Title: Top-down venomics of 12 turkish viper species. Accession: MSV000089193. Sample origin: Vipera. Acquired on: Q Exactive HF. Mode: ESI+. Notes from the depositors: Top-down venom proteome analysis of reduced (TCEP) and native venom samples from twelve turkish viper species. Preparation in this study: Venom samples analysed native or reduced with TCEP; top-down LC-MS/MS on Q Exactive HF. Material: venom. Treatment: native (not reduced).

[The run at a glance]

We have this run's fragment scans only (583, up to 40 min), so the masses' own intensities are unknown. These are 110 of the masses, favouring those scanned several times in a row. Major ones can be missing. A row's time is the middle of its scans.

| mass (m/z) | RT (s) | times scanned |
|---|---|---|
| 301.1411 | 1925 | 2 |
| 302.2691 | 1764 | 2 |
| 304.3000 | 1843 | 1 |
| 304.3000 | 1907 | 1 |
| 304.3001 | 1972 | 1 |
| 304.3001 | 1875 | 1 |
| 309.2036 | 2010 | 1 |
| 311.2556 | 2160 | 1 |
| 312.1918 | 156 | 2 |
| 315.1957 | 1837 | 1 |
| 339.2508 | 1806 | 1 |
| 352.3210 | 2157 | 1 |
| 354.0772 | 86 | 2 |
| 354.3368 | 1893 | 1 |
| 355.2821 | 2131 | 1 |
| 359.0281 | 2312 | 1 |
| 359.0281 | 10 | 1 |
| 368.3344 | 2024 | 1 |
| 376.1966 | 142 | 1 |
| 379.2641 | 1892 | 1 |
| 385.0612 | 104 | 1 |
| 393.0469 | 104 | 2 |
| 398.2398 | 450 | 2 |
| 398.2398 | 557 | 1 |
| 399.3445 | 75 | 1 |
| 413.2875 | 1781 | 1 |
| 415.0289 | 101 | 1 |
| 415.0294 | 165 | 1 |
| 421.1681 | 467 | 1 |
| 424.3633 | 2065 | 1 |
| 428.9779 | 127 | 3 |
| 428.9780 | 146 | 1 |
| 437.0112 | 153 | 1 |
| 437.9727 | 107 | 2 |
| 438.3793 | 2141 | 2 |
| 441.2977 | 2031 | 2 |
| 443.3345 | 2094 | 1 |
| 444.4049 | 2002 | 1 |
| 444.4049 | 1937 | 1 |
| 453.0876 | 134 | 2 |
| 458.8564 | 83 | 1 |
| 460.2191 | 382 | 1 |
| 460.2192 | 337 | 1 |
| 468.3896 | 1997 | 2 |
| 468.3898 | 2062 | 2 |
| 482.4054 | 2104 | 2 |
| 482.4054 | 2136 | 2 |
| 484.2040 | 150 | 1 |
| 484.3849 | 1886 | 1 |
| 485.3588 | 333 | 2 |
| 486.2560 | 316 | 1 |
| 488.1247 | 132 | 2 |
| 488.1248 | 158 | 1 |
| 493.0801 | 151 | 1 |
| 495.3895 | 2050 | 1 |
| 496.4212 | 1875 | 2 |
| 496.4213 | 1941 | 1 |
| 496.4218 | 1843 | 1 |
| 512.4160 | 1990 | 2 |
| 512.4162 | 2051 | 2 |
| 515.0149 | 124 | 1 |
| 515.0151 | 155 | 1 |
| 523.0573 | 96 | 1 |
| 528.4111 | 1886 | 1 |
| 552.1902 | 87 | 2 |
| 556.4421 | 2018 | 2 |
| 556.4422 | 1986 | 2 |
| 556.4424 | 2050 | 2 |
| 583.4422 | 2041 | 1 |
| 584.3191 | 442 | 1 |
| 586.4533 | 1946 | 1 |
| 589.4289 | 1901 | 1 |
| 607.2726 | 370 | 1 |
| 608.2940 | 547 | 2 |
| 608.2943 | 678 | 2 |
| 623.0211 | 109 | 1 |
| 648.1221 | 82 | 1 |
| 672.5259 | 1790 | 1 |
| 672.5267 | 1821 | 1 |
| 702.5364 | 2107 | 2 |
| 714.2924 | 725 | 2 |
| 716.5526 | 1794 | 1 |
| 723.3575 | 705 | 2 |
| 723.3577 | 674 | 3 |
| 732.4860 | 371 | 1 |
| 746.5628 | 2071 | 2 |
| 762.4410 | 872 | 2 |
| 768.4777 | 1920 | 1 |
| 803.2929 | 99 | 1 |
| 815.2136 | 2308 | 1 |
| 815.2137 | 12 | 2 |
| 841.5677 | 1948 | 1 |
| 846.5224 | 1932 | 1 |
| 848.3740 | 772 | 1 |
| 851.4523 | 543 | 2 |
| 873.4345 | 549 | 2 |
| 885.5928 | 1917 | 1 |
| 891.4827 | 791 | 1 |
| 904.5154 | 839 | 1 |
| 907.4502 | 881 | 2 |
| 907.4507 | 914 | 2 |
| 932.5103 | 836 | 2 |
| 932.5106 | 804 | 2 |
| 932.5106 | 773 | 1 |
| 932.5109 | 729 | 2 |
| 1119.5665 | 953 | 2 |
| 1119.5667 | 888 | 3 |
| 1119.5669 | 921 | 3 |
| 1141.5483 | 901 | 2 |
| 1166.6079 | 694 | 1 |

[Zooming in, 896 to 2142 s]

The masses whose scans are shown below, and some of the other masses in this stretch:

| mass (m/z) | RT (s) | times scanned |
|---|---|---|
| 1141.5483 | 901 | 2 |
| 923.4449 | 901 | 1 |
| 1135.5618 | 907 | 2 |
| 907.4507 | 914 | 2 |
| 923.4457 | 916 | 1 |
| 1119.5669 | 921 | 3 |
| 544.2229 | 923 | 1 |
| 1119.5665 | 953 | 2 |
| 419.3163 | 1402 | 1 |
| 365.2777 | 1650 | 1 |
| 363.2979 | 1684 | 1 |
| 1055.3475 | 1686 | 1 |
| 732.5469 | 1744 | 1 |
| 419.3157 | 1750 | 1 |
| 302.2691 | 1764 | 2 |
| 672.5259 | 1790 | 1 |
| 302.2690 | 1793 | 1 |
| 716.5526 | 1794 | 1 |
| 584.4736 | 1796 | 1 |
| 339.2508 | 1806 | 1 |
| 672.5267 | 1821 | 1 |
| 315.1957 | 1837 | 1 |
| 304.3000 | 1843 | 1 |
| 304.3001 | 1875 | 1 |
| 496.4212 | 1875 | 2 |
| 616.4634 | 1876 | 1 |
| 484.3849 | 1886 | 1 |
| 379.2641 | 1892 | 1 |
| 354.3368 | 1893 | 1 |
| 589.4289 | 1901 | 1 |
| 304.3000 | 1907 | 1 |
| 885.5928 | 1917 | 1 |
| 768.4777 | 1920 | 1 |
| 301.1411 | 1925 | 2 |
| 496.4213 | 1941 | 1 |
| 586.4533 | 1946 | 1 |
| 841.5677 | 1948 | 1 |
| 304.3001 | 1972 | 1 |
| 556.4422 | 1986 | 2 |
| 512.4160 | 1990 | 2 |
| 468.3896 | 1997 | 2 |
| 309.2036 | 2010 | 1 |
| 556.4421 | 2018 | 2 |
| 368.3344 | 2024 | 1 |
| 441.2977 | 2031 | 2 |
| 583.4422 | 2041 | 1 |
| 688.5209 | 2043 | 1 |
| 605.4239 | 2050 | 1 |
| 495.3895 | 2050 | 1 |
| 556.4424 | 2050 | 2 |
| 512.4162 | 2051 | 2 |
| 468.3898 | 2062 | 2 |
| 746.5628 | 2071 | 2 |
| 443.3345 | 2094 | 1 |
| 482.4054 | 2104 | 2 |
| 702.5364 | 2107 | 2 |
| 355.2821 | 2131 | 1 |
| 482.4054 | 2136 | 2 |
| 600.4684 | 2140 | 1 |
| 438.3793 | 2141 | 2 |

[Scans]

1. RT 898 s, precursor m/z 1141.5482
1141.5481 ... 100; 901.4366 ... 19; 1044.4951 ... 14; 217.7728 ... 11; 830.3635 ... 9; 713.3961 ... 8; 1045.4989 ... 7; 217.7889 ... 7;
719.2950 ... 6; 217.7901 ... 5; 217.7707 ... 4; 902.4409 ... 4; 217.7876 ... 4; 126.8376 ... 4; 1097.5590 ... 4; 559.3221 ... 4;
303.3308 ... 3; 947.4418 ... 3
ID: Precursor loses CO2 to 1097.5590.

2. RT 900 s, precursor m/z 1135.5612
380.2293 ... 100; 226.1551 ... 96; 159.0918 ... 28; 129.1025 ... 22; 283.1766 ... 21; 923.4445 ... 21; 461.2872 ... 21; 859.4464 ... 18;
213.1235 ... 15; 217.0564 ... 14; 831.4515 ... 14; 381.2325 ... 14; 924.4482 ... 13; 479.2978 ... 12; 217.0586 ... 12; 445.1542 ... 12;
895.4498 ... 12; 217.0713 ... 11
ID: Low-mass fragments fit 159.0918 C10H11N2+, 129.1025 C6H13N2O+.

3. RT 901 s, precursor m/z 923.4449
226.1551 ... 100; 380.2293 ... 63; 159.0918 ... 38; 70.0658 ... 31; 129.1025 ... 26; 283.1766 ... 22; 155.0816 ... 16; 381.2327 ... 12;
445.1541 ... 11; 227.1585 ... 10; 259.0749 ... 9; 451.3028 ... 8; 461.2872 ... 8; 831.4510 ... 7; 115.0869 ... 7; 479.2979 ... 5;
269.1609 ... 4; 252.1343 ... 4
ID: Fragment formulas: 226.1551 C11H20N3O2+, 159.0918 C10H11N2+, 70.0658 C4H8N+. C44H63N10O10S+; most likely C44H62N10O10S as [M+H]+. No structure assigned. (p = 0.93) Likely class: Carboxylic acids and derivatives.

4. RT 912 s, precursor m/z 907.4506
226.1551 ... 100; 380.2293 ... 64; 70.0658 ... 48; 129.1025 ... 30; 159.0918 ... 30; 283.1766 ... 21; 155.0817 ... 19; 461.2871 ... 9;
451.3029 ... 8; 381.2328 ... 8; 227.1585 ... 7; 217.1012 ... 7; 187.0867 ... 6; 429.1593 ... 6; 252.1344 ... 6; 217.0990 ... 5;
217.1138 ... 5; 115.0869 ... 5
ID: Peaks explained: 226.1551 C11H20N3O2+, 70.0658 C4H8N+. C44H63N10O9S+; most likely C44H62N10O9S as [M+H]+. No structure assigned. (p = 0.97) Likely class: Carboxylic acids and derivatives.

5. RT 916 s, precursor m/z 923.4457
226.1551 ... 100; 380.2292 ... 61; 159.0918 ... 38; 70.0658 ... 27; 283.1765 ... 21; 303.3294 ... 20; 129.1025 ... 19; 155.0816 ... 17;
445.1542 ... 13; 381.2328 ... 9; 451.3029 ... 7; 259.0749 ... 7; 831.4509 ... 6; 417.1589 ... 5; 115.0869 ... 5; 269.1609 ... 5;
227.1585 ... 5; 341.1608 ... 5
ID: Fragment formulas: 226.1551 C11H20N3O2+, 159.0918 C10H11N2+, 70.0658 C4H8N+. C44H63N10O10S+; most likely C44H62N10O10S as [M+H]+. No structure assigned. (p = 0.93) Likely class: Carboxylic acids and derivatives.

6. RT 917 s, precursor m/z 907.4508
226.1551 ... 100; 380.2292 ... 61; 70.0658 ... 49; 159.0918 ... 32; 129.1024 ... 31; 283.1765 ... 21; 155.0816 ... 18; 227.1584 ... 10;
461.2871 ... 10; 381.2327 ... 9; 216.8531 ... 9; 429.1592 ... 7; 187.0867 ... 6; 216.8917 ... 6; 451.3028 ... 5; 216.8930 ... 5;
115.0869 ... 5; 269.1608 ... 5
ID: Fragments: 226.1551 C11H20N3O2+, 159.0918 C10H11N2+, 70.0658 C4H8N+. C44H63N10O9S+; most likely C44H62N10O9S as [M+H]+. No structure assigned. (p = 0.97) Likely class: Carboxylic acids and derivatives.

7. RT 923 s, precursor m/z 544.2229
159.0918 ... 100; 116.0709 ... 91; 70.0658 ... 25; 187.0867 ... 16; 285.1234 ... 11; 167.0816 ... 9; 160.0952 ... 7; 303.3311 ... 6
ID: Peaks explained: 159.0918 C10H11N2+, 116.0709 C5H10NO2+, 70.0658 C4H8N+. C26H34N5O6S+; most likely C26H33N5O6S as [M+H]+. No structure assigned. (p = 0.84).
Candidates for C26H33N5O6S [M+H]+, with the chance of each: CSCCC(NC(=O)C1CCC(=O)N1)C(=O)NC(Cc1c[nH]c2ccccc12)C(=O)N1CCCC1C(=O)O (in silico): 0.11; not listed: 0.89

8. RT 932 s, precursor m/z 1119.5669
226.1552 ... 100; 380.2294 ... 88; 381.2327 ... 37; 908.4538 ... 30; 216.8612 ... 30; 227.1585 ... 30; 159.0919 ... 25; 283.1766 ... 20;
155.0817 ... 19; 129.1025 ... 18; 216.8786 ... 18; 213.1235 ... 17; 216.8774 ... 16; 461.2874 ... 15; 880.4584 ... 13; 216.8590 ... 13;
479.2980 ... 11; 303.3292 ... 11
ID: Low-mass fragments fit 159.0919 C10H11N2+, 155.0817 C7H11N2O2+, 129.1025 C6H13N2O+.

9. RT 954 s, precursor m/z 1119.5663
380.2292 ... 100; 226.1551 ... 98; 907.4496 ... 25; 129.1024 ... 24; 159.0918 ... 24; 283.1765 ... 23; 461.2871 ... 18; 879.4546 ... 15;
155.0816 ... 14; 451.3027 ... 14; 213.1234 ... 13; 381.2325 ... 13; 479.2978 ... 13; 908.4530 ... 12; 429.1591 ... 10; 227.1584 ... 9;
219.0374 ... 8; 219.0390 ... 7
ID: Low-mass fragments fit 159.0918 C10H11N2+, 155.0816 C7H11N2O2+, 129.1024 C6H13N2O+.

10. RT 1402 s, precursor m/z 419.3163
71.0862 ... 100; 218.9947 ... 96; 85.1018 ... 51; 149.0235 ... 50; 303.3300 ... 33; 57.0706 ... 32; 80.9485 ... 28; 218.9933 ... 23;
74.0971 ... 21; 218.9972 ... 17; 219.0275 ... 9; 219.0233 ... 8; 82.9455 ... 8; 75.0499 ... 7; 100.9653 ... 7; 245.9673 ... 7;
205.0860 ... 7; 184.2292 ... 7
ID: Assigned product ions: 149.0235 C8H5O3+, 85.1018 C6H13+, 71.0862 C5H11+, 57.0706 C4H9+. C26H43O4+; most likely C26H42O4 as [M+H]+. No structure assigned. (p = 0.87). Likely class: Benzene and substituted derivatives.
Candidates for C26H42O4 [M+H]+, with the chance of each: Maxacalcitol, C=C1C(=CC=C2CCCC3(C)C2CCC3C(C)OCCC(C)(C)O)CC(O)CC1O: 0.34; Diisononyl phthalate, CC(C)CCCCCCOC(=O)c1ccccc1C(=O)OCCCCCCC(C)C: 0.08; Octyl decyl phthalate, CCCCCCCCCCOC(=O)c1ccccc1C(=O)OCCCCCCCC: 0.05; not listed: 0.53

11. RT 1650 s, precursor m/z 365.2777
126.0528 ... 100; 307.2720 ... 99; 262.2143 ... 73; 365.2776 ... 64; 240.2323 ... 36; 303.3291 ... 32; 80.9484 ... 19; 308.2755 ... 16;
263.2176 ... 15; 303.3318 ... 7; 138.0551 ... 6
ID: Fragment formulas: 307.2720 C17H36N2NaO+, 262.2143 C15H29NNaO+, 240.2323 C15H30NO+, 126.0528 C4H9NNaO2+. [M+Na]+ of C19H38N2O3: Lauramidopropyl betaine, CCCCCCCCCCCC(=O)NCCC[N+](C)(C)CC(=O)[O-], or an isomer much like it. (p = 0.91) Likely class: Carboxylic acids and derivatives.

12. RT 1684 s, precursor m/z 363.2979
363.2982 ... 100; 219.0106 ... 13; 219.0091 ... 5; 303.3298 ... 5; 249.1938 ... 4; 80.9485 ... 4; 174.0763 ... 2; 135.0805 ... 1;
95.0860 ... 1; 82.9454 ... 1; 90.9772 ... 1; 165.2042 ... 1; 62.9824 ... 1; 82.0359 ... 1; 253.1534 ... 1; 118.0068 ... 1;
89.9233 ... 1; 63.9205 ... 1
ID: Low-mass fragments fit 135.0805 C9H11O+, 95.0860 C7H11+.

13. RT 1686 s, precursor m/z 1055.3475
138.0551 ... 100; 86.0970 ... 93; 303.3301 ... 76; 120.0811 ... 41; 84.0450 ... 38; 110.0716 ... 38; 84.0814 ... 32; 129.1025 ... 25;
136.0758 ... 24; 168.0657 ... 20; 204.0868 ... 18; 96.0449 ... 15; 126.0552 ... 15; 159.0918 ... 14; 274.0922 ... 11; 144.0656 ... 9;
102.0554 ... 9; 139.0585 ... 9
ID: Low-mass fragments fit 138.0551 C7H8NO2+, 120.0811 C8H10N+, 110.0716 C5H8N3+, 86.0970 C5H12N+, 84.0450 C4H6NO+.

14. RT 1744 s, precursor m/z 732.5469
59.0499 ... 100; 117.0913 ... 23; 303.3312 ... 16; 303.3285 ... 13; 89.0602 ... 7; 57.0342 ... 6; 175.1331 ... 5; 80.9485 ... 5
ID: Fragments: 175.1331 C9H19O3+, 117.0913 C6H13O2+, 89.0602 C4H9O2+, 59.0499 C3H7O+, 57.0342 C3H5O+. Likely PPG (12), CC(O)COC(C)COC(C)COC(C)COC(C)COC(C)COC(C)COC(C)COC(C)COC(C)COC(C)COC(C)CO (C36H74O13, [M+NH4]+). (p = 0.90). Likely class: Organooxygen compounds.
Candidates for C36H74O13 [M+NH4]+, with the chance of each: PPG (12), CC(O)COC(C)COC(C)COC(C)COC(C)COC(C)COC(C)COC(C)COC(C)COC(C)COC(C)COC(C)CO: 0.90; not listed: 0.10

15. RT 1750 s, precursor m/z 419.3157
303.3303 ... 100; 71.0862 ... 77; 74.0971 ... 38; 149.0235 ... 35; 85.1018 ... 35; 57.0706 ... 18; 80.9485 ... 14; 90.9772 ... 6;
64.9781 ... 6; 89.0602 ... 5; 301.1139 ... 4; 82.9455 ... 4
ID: Fragment formulas: 149.0235 C8H5O3+, 71.0862 C5H11+. C26H43O4+; most likely C26H42O4 as [M+H]+. No structure assigned. (p = 0.98). Likely class: Benzene and substituted derivatives.
Candidates for C26H42O4 [M+H]+, with the chance of each: Diisononyl phthalate, CC(C)CCCCCCOC(=O)c1ccccc1C(=O)OCCCCCCC(C)C: 0.25; Maxacalcitol, C=C1C(=CC=C2CCCC3(C)C2CCC3C(C)OCCC(C)(C)O)CC(O)CC1O: 0.18; Bis(3,5,5-trimethylhexyl) phthalate, CC(CCOC(=O)c1ccccc1C(=O)OCCC(C)CC(C)(C)C)CC(C)(C)C: 0.07; CC(C)CCCCCCCOC(=O)c1ccccc1C(=O)OCCCCCC(C)C: 0.05; bis(3,3,5-trimethylhexyl) benzene-1,2-dicarboxylate, CC(C)CC(C)(C)CCOC(=O)c1ccccc1C(=O)OCCC(C)(C)CC(C)C: 0.03; not listed: 0.42

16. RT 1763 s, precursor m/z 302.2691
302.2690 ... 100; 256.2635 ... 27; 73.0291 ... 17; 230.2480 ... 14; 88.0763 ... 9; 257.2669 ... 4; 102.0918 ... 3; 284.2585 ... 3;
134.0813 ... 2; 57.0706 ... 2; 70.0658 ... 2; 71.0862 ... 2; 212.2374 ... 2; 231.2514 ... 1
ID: Peaks explained: 256.2635 C16H34NO+, 230.2480 C14H32NO+, 73.0291 C3H5O2+. C17H36NO3+; most likely C17H35NO3 as [M+H]+. No structure assigned. (p = 0.75)

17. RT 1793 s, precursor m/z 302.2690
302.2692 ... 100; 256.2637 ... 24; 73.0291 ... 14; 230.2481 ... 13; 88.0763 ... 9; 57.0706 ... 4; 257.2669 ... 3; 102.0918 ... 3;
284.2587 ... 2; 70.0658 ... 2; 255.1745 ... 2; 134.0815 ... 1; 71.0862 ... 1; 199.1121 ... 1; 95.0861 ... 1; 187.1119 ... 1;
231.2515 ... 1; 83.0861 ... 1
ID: Assigned product ions: 256.2637 C16H34NO+, 230.2481 C14H32NO+, 102.0918 C5H12NO+, 88.0763 C4H10NO+, 73.0291 C3H5O2+, 57.0706 C4H9+. C17H36NO3+; most likely C17H35NO3 as [M+H]+. No structure assigned. (p = 0.73)

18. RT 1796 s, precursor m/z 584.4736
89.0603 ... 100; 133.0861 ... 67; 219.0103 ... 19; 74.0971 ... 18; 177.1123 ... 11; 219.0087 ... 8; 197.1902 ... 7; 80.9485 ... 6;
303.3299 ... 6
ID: Tentatively CCCCCCCCCCCCCCOCCOCCOCCOCCOCCOCCOCCOCCO or a related isomer (C30H62O9, [M+NH4]+). (p = 0.56) Likely class: Organooxygen compounds.

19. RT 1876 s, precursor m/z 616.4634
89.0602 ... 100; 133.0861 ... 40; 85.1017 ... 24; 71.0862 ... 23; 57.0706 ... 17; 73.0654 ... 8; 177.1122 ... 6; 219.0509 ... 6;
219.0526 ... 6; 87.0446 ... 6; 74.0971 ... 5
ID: Fragment formulas: 133.0861 C6H13O3+, 89.0602 C4H9O2+, 85.1017 C6H13+, 71.0862 C5H11+. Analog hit: Polidocanol | CCCCCCCCCCCCOCCOCCOCCOCCOCCOCCOCCOCCOCCO | [M+NH4]+ | delta +15.9949 | +O. That gives C30H62O11 ([M+NH4]+). Suggests an extra oxygen (hydroxylated or oxidized form). Treat the relationship as a lead only.

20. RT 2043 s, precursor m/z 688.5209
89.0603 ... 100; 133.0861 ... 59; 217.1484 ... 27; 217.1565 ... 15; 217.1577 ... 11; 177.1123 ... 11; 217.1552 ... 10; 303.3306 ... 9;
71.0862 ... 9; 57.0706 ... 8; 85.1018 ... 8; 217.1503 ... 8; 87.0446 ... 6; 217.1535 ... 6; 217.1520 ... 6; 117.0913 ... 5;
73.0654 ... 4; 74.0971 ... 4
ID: Assigned product ions: 177.1123 C8H17O4+, 133.0861 C6H13O3+, 89.0603 C4H9O2+, 85.1018 C6H13+, 71.0862 C5H11+, 57.0706 C4H9+. C34H74NO12+; most likely C34H70O12 as [M+NH4]+. No structure assigned. (p = 0.79). Likely class: Organooxygen compounds.
Candidates for C34H70O12 [M+NH4]+, with the chance of each: CCCCCCCCCCCCOCCOCCOCCOCCOCCOCCOCCOCCOCCOCCOCCO: 0.19; not listed: 0.81

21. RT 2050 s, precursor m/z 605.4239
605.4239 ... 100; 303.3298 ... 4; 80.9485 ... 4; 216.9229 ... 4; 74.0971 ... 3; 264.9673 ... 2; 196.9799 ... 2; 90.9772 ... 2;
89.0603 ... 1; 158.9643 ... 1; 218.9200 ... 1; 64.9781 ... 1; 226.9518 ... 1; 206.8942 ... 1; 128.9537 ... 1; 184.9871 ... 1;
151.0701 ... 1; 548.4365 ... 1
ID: Composition C30H62NaO10+; not identified further. Another ion of the same compound would help confirm this.

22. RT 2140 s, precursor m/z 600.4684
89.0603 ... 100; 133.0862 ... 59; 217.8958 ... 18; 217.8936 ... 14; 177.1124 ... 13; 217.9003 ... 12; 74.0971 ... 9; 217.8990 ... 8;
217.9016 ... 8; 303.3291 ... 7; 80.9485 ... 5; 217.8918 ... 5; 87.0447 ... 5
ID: Best ion formula, uncertain: C30H66NO10+. The call may need more than this one scan. (p = 0.75).
Candidates for C30H62O10 [M+NH4]+, with the chance of each: Polidocanol, CCCCCCCCCCCCOCCOCCOCCOCCOCCOCCOCCOCCOCCO: 0.48; not listed: 0.52

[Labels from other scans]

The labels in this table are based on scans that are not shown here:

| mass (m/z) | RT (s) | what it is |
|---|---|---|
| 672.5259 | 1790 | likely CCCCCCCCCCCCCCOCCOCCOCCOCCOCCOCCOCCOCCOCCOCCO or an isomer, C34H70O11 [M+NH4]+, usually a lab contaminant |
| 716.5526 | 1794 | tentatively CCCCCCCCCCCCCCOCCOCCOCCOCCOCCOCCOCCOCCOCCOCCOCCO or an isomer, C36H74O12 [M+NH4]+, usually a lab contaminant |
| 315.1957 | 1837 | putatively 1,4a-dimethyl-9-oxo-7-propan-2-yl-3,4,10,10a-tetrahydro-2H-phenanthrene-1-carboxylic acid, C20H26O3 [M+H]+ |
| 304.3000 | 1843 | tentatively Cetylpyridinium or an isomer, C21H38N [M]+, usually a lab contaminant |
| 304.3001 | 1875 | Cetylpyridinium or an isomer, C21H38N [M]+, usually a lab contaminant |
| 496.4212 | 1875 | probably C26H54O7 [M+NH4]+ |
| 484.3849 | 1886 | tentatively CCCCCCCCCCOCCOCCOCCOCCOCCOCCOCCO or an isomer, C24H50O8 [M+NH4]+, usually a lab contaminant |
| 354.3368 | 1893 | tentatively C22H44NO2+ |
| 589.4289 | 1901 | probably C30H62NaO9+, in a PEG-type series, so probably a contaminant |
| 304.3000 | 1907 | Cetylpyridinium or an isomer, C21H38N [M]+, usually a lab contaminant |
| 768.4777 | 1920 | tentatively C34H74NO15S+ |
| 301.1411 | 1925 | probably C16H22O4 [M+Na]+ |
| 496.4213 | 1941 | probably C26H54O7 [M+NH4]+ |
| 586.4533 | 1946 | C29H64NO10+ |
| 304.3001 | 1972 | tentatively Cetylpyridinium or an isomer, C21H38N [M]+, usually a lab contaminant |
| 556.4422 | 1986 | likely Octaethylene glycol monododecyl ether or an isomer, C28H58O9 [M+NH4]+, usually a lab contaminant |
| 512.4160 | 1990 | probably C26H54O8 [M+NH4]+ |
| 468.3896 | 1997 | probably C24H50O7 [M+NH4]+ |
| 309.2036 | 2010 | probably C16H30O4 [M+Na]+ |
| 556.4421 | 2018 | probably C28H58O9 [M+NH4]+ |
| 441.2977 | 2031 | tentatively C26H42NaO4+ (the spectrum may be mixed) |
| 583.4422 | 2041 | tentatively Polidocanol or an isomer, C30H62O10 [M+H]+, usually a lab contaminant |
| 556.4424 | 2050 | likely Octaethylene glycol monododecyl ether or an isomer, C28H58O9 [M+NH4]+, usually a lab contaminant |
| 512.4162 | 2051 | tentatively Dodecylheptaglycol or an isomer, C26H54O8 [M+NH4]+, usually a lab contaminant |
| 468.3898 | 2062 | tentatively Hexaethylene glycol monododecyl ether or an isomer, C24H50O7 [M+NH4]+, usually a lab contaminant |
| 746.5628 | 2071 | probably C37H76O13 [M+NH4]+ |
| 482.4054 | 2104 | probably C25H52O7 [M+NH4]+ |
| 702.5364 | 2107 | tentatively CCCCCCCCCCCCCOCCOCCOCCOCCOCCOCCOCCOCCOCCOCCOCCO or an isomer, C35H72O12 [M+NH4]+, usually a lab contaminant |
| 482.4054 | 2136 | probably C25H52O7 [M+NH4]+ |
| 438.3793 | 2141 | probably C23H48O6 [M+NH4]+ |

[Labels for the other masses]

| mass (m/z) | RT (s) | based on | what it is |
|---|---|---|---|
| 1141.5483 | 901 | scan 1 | unknown |
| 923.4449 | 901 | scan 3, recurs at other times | probably C44H62N10O10S [M+H]+ (perhaps background, or a peak's tail) |
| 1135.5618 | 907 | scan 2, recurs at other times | unknown (perhaps background, or a peak's tail) |
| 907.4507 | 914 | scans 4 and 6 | probably C44H62N10O9S [M+H]+ |
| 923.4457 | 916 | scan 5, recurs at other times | probably C44H62N10O10S [M+H]+ (perhaps background, or a peak's tail) |
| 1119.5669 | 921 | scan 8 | unknown |
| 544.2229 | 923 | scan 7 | probably C26H33N5O6S [M+H]+ |
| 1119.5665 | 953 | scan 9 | unknown |
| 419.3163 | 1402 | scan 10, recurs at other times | probably C26H42O4 [M+H]+ (perhaps background, or a peak's tail) |
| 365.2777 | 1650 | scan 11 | Lauramidopropyl betaine or an isomer, C19H38N2O3 [M+Na]+, usually a lab contaminant |
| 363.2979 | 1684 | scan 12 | unknown |
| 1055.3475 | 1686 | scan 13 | unknown |
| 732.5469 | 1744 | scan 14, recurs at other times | likely PPG (12), C36H74O13 [M+NH4]+, usually a lab contaminant (perhaps background, or a peak's tail) |
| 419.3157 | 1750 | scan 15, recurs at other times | probably C26H42O4 [M+H]+ (perhaps background, or a peak's tail) |
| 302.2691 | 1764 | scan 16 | probably C17H35NO3 [M+H]+ |
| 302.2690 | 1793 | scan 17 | probably C17H35NO3 [M+H]+ |
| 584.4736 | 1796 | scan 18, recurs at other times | tentatively CCCCCCCCCCCCCCOCCOCCOCCOCCOCCOCCOCCOCCO or an isomer, C30H62O9 [M+NH4]+, usually a lab contaminant (perhaps background, or a peak's tail) |
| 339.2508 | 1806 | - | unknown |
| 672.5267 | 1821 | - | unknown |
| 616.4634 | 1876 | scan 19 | probably C30H62O11 [M+NH4]+, in a PEG-type series, so probably a contaminant |
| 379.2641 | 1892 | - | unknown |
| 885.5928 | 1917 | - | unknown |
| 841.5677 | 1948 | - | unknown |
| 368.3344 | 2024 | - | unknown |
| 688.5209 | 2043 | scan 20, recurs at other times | probably C34H70O12 [M+NH4]+ (perhaps background, or a peak's tail) |
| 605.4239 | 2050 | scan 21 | probably C30H62NaO10+ |
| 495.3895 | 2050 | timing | probably [M+H]+ of the molecule that gives 512.4162 (tentatively Dodecylheptaglycol or an isomer), usually a lab contaminant |
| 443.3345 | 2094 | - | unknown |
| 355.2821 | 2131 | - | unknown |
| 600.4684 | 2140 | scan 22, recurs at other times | tentatively C30H66NO10+ (perhaps background, or a peak's tail) |

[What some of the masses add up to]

- At 2051 s, 2 masses probably come from one molecule, tentatively Dodecylheptaglycol or an isomer (C26H54O8), usually a lab contaminant: 512.4162 [M+NH4]+ and 495.3895 [M+H]+.